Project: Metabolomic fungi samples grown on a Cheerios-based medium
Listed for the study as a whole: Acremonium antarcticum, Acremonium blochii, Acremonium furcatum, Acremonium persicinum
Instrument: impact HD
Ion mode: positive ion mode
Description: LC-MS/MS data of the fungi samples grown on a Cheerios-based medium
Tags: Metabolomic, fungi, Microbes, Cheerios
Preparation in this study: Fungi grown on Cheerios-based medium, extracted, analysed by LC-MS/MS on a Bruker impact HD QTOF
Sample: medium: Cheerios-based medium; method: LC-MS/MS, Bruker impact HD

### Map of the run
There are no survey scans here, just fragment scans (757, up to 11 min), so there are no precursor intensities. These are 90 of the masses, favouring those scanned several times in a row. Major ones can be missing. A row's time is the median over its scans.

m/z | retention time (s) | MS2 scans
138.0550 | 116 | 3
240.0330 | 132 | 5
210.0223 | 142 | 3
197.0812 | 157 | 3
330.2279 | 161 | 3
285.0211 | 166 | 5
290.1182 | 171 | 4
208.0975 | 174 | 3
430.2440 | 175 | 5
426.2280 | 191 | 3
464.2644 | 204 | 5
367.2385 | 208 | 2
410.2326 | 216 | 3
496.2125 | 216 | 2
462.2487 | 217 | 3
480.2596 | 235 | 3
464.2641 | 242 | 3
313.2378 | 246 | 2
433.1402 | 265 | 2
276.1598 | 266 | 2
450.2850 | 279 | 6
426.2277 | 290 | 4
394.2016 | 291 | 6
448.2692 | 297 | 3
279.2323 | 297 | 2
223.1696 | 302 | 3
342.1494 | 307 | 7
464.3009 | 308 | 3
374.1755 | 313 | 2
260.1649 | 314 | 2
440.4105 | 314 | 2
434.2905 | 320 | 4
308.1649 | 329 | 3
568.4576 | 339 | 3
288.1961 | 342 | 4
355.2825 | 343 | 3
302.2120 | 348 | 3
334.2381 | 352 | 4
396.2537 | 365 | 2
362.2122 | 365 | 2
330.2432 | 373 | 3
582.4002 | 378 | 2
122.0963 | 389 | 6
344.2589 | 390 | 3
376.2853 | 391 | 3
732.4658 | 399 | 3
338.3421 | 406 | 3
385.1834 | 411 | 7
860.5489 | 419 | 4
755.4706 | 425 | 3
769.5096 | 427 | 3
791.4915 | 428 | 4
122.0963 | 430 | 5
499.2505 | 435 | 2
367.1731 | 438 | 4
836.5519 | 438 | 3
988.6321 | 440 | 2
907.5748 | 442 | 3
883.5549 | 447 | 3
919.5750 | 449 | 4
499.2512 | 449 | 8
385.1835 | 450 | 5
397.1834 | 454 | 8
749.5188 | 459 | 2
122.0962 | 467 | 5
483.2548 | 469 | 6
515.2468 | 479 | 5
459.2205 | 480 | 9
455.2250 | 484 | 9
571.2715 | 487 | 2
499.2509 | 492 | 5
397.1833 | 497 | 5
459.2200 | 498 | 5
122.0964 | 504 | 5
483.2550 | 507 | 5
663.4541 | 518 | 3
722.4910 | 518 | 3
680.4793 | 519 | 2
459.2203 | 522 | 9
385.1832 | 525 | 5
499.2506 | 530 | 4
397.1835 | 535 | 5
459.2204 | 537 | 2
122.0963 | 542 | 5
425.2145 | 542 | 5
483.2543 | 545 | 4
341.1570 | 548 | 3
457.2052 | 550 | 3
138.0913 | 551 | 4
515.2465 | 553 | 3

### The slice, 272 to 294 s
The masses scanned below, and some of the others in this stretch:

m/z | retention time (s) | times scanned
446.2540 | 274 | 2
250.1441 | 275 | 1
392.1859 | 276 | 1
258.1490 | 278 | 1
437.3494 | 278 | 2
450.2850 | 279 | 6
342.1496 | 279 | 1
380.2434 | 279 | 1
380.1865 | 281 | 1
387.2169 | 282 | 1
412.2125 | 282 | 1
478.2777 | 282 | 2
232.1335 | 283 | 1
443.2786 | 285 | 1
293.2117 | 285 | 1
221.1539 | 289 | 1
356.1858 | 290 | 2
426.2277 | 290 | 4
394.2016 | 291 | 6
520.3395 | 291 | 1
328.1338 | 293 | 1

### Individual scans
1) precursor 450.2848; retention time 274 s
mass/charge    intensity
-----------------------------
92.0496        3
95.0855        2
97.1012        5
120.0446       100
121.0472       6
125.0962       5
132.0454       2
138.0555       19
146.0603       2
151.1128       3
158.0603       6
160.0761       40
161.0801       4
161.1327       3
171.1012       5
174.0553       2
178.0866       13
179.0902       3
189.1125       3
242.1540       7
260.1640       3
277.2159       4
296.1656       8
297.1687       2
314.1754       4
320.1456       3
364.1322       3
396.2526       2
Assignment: Tentative composition C25H40NO6+. (p = 0.81).
Peaks: 242.1540 C16H20NO+; 178.0866 C10H12NO2+; 171.1012 C9H15O3+; 160.0761 C10H10NO+; 158.0603 C10H8NO+; 138.0555 C7H8NO2+; 125.0962 C8H13O+; 120.0446 C7H6NO+; 97.1012 C7H13+

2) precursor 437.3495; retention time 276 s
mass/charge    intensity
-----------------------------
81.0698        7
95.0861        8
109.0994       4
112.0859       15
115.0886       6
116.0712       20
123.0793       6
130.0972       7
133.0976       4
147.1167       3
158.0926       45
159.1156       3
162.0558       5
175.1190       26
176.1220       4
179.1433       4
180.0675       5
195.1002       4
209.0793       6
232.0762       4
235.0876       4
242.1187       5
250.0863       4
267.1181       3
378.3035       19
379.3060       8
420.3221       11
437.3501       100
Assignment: Likely formula C24H44N4O3 ([M+H]+, ion C24H45N4O3+). (p = 0.93). Likely class: Carboxylic acids and derivatives.
Peaks: 437.3501 precursor; 420.3221 C24H42N3O3+ loss of NH3; 209.0793 C9H11N3O3+•; 180.0675 C12H8N2+•; 179.1433 C12H19O+; 175.1190 C6H15N4O2+; 162.0558 C9H8NO2+; 158.0926 C6H12N3O2+; 147.1167 C11H15+; 133.0976 C5H13N2O2+; 130.0972 C5H12N3O+; 116.0712 C5H10NO2+; 95.0861 C7H11+; 81.0698 C6H9+

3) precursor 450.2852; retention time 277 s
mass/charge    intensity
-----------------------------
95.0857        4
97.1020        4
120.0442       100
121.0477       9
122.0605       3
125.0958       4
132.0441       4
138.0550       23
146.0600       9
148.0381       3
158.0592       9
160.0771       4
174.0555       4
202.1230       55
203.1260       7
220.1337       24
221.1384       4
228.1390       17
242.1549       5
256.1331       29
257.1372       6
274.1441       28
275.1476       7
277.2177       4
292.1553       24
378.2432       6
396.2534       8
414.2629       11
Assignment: Tentative composition C25H40NO6+. (p = 0.70).
Peaks: 414.2629 C25H36NO4+ loss of 2 H2O; 396.2534 C25H34NO3+ loss of 3 H2O; 378.2432 C25H32NO2+; 292.1553 C16H22NO4+; 277.2177 C18H29O2+; 274.1441 C16H20NO3+; 242.1549 C16H20NO+; 228.1390 C15H18NO+; 220.1337 C13H18NO2+; 202.1230 C13H16NO+; 146.0600 C9H8NO+; 138.0550 C7H8NO2+; 120.0442 C7H6NO+; 97.1020 C7H13+; 95.0857 C7H11+

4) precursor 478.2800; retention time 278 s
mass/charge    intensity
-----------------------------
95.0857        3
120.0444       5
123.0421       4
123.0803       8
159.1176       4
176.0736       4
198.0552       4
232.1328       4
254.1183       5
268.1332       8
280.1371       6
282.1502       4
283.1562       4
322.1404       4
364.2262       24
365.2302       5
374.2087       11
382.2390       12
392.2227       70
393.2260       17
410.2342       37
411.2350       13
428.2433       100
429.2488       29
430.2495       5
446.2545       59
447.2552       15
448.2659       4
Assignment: Tentative composition C26H40NO7+. (p = 0.65).
Peaks: 446.2545 C25H36NO6+ loss of CH4O; 428.2433 C25H34NO5+; 410.2342 C25H32NO4+; 392.2227 C25H30NO3+; 382.2390 C24H32NO3+; 374.2087 C22H30O5+•; 364.2262 C24H30NO2+; 254.1183 C16H16NO2+; 198.0552 C12H8NO2+; 120.0444 C7H6NO+

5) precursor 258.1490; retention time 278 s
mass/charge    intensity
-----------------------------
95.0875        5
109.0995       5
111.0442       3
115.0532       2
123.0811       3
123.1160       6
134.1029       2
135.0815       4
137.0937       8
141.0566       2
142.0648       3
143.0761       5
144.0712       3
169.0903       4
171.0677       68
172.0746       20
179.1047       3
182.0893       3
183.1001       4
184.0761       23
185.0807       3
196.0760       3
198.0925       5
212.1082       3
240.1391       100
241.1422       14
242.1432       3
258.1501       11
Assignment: Likely formula C16H19NO2 ([M+H]+, ion C16H20NO2+). (p = 0.73).
Peaks: 258.1501 precursor; 240.1391 C16H18NO+ loss of H2O; 184.0761 C12H10NO+ loss of C4H10O; 171.0677 C11H9NO+•; 123.1160 C9H15+

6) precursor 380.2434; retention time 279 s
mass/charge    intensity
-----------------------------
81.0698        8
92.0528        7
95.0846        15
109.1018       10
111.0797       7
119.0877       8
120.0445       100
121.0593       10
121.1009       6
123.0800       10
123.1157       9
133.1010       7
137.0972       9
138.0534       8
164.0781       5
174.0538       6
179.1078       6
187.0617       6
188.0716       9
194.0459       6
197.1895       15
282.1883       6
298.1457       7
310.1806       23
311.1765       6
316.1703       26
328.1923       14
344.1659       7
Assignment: Tentative composition C21H34NO5+. (p = 0.88).
Peaks: 328.1923 C20H26NO3+; 310.1806 C20H24NO2+; 197.1895 C13H25O+; 194.0459 C9H8NO4+; 188.0716 C11H10NO2+; 179.1078 C11H15O2+; 133.1010 C10H13+; 121.1009 C9H13+; 111.0797 C7H11O+; 109.1018 C8H13+; 95.0846 C7H11+; 81.0698 C6H9+

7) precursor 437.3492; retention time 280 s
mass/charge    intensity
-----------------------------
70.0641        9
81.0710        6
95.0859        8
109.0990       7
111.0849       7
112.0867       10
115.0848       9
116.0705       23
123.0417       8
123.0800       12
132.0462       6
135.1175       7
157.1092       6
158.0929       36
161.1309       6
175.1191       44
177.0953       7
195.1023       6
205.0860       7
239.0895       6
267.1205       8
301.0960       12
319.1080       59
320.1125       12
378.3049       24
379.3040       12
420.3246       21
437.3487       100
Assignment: Likely formula C24H44N4O3 ([M+H]+, ion C24H45N4O3+).

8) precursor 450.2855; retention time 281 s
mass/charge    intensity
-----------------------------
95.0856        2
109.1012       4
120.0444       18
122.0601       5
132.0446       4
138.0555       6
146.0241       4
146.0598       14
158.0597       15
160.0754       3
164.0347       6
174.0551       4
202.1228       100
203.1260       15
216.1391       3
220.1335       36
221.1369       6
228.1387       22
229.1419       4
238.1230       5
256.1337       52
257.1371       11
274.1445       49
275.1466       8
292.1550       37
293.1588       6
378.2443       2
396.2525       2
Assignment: Tentative composition C25H40NO6+. (p = 0.70).
Peaks: 292.1550 C16H22NO4+; 274.1445 C16H20NO3+; 238.1230 C16H16NO+; 228.1387 C15H18NO+; 220.1335 C13H18NO2+; 202.1228 C13H16NO+; 174.0551 C10H8NO2+; 164.0347 C8H6NO3+; 158.0597 C10H8NO+; 146.0598 C9H8NO+; 138.0555 C7H8NO2+; 122.0601 C7H8NO+; 120.0444 C7H6NO+

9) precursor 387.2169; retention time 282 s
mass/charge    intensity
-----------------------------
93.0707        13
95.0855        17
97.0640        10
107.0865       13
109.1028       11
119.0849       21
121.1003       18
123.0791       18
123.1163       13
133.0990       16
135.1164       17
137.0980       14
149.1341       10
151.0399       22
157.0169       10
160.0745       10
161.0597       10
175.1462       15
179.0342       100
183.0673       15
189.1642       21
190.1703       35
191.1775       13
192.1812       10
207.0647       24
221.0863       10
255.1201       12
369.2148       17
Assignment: [M+H]+ of C23H30O5; best candidate, uncertain: Nordeoxyverrucosidin, COc1cc(=O)oc(C(C)=CC(C)=CC(C)=CC2(C)OC(C)C3(C)OC23)c1C. A better scan would help confirm this. (p = 0.51).
Candidates for C23H30O5 [M+H]+, with the chance of each: 0.51 Nordeoxyverrucosidin, COc1cc(=O)oc(C(C)=CC(C)=CC(C)=CC2(C)OC(C)C3(C)OC23)c1C; 0.03 COc1cc(C(C)=CC(C)=CC(C)=CC2(C)OC(C)C3(C)OC23)oc(=O)c1C (in silico); 0.46 something else
Peaks: 207.0647 C11H11O4+; 189.1642 C14H21+; 179.0342 C9H7O4+; 161.0597 C10H9O2+; 151.0399 C8H7O3+; 135.1164 C10H15+; 123.1163 C9H15+; 121.1003 C9H13+; 119.0849 C9H11+; 107.0865 C8H11+; 97.0640 C6H9O+; 95.0855 C7H11+; 93.0707 C7H9+

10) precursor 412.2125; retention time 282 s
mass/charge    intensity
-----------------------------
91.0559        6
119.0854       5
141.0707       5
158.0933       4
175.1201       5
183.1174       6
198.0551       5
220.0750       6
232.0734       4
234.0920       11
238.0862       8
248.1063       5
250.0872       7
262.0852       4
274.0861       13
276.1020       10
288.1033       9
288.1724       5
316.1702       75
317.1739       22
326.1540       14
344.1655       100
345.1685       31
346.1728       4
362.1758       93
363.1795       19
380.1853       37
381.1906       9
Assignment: Likely formula C24H29NO5 ([M+H]+, ion C24H30NO5+). (p = 0.85).
Peaks: 380.1853 C23H26NO4+ loss of CH4O; 362.1758 C23H24NO3+; 344.1655 C23H22NO2+; 326.1540 C23H20NO+; 316.1702 C22H22NO+; 250.0872 C16H12NO2+; 248.1063 C17H14NO+; 238.0862 C15H12NO2+; 234.0920 C16H12NO+; 220.0750 C15H10NO+; 198.0551 C12H8NO2+; 183.1174 C14H15+; 141.0707 C11H9+; 119.0854 C9H11+

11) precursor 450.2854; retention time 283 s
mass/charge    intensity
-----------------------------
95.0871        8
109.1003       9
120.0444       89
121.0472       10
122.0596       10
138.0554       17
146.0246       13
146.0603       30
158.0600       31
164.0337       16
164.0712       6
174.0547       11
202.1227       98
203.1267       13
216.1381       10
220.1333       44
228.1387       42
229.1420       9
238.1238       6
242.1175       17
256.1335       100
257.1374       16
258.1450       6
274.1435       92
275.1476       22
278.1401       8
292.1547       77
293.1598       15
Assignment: Tentative composition C25H40NO6+. (p = 0.70).
Peaks: 292.1547 C16H22NO4+; 278.1401 C15H20NO4+; 274.1435 C16H20NO3+; 242.1175 C15H16NO2+; 238.1238 C16H16NO+; 228.1387 C15H18NO+; 220.1333 C13H18NO2+; 216.1381 C14H18NO+; 202.1227 C13H16NO+; 174.0547 C10H8NO2+; 164.0712 C9H10NO2+; 164.0337 C8H6NO3+; 158.0600 C10H8NO+; 146.0603 C9H8NO+; 138.0554 C7H8NO2+; 122.0596 C7H8NO+; 120.0444 C7H6NO+

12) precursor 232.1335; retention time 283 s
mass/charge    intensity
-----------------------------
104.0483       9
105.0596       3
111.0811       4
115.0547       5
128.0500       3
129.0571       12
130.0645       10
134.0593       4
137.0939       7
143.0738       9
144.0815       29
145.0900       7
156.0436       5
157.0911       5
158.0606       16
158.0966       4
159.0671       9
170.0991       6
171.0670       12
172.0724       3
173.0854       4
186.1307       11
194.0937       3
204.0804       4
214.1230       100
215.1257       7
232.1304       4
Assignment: Likely formula C14H17NO2 ([M+H]+, ion C14H18NO2+). (p = 0.81).
Peaks: 214.1230 C14H16NO+ loss of H2O; 171.0670 C11H9NO+•; 158.0606 C10H8NO+ loss of C4H10O; 144.0815 C10H10N+ loss of C4H8O2; 130.0645 C9H8N+; 129.0571 C9H7N+•; 115.0547 C9H7+; 111.0811 C7H11O+

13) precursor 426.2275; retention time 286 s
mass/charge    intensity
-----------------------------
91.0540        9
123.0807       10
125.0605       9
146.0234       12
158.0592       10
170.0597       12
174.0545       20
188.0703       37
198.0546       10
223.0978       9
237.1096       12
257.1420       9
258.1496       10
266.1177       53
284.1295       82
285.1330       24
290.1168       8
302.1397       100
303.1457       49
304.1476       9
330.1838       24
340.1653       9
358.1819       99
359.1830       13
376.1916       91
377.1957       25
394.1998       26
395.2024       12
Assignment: The ion is C25H32NO5+. (p = 0.93).
Peaks: 394.1998 C24H28NO4+ loss of CH4O; 376.1916 C24H26NO3+; 358.1819 C24H24NO2+; 330.1838 C20H26O4+•; 302.1397 C17H20NO4+; 284.1295 C17H18NO3+; 266.1177 C17H16NO2+; 258.1496 C16H20NO2+; 198.0546 C12H8NO2+; 188.0703 C11H10NO2+; 174.0545 C10H8NO2+; 170.0597 C11H8NO+; 158.0592 C10H8NO+; 125.0605 C7H9O2+; 91.0540 C7H7+

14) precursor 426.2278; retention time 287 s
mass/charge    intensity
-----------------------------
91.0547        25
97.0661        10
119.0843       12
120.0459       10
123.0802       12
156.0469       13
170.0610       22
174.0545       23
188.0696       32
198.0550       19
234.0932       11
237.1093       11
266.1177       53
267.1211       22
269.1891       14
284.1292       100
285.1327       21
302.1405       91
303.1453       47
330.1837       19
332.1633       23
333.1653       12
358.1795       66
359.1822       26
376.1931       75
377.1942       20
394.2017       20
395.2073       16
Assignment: The ion is C25H32NO5+.

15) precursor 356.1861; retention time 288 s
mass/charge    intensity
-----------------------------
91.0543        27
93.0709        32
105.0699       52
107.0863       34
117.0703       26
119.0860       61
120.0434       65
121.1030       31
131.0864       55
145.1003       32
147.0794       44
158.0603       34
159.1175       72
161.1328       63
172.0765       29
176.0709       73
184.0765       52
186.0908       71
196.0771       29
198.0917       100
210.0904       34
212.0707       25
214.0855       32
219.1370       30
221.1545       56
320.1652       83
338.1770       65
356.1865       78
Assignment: Neutral losses: 2 H2O to 320.1652. By mass alone: 161.1328 C12H17+, 159.1175 C12H15+, 119.0860 C9H11+, 117.0703 C9H9+, 107.0863 C8H11+, 105.0699 C8H9+, 91.0543 C7H7+. No confident formula. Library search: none.

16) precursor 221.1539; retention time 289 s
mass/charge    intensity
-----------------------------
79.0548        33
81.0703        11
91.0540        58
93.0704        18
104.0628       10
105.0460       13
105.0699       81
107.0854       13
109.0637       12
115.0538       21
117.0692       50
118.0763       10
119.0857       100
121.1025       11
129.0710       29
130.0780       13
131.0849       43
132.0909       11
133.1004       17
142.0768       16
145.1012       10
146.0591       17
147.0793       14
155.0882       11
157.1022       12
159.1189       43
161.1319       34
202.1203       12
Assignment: The ion is C14H21O2+. (p = 1.00).
Peaks: 161.1319 C12H17+ loss of C2H4O2; 157.1022 C12H13+; 145.1012 C11H13+ loss of C3H8O2; 133.1004 C10H13+ loss of C4H8O2; 131.0849 C10H11+ loss of C4H10O2; 130.0780 C10H10+•; 119.0857 C9H11+; 117.0692 C9H9+; 115.0538 C9H7+; 107.0854 C8H11+; 105.0699 C8H9+; 104.0628 C8H8+•; 93.0704 C7H9+; 91.0540 C7H7+; 81.0703 C6H9+; 79.0548 C6H7+

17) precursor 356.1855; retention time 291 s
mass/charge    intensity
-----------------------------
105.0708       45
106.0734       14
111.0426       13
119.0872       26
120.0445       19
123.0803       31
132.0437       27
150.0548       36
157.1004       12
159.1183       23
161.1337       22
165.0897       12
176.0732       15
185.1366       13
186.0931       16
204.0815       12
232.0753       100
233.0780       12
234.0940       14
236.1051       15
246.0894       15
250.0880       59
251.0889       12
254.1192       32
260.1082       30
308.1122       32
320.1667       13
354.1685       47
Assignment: Tentative composition C21H26NO4+.

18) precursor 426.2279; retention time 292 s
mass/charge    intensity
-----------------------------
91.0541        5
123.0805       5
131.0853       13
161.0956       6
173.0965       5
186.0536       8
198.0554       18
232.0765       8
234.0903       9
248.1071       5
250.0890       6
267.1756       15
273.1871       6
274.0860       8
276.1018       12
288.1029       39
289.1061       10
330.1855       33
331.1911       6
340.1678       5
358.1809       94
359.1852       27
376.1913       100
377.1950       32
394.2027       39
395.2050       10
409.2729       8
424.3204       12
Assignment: Tentative composition C25H32NO5+. (p = 0.83).
Peaks: 394.2027 C24H28NO4+ loss of CH4O; 376.1913 C24H26NO3+; 358.1809 C24H24NO2+; 330.1855 C23H24NO+; 267.1756 C19H23O+; 248.1071 C17H14NO+; 232.0765 C16H10NO+; 198.0554 C12H8NO2+; 173.0965 C12H13O+; 161.0956 C11H13O+; 131.0853 C10H11+; 91.0541 C7H7+

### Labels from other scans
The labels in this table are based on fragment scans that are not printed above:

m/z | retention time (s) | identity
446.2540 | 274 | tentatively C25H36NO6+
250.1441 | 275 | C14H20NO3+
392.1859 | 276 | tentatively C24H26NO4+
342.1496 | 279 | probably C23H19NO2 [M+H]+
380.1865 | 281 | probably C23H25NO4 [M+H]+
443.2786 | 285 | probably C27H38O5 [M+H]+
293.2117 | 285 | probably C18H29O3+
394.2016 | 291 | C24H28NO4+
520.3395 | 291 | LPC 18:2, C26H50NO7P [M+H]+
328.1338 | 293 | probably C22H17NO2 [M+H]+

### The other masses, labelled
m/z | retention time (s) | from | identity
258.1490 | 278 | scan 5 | probably C16H19NO2 [M+H]+
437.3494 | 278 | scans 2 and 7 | probably C24H44N4O3 [M+H]+
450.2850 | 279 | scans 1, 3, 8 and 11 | tentatively C25H40NO6+
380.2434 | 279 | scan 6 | tentatively C21H34NO5+
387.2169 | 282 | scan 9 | tentatively Nordeoxyverrucosidin, C23H30O5 [M+H]+
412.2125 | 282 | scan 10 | probably C24H29NO5 [M+H]+
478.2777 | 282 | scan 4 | tentatively C26H40NO7+
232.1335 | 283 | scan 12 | probably C14H17NO2 [M+H]+
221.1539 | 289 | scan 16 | C14H21O2+
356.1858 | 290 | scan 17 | tentatively C21H26NO4+
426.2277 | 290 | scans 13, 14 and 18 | C25H32NO5+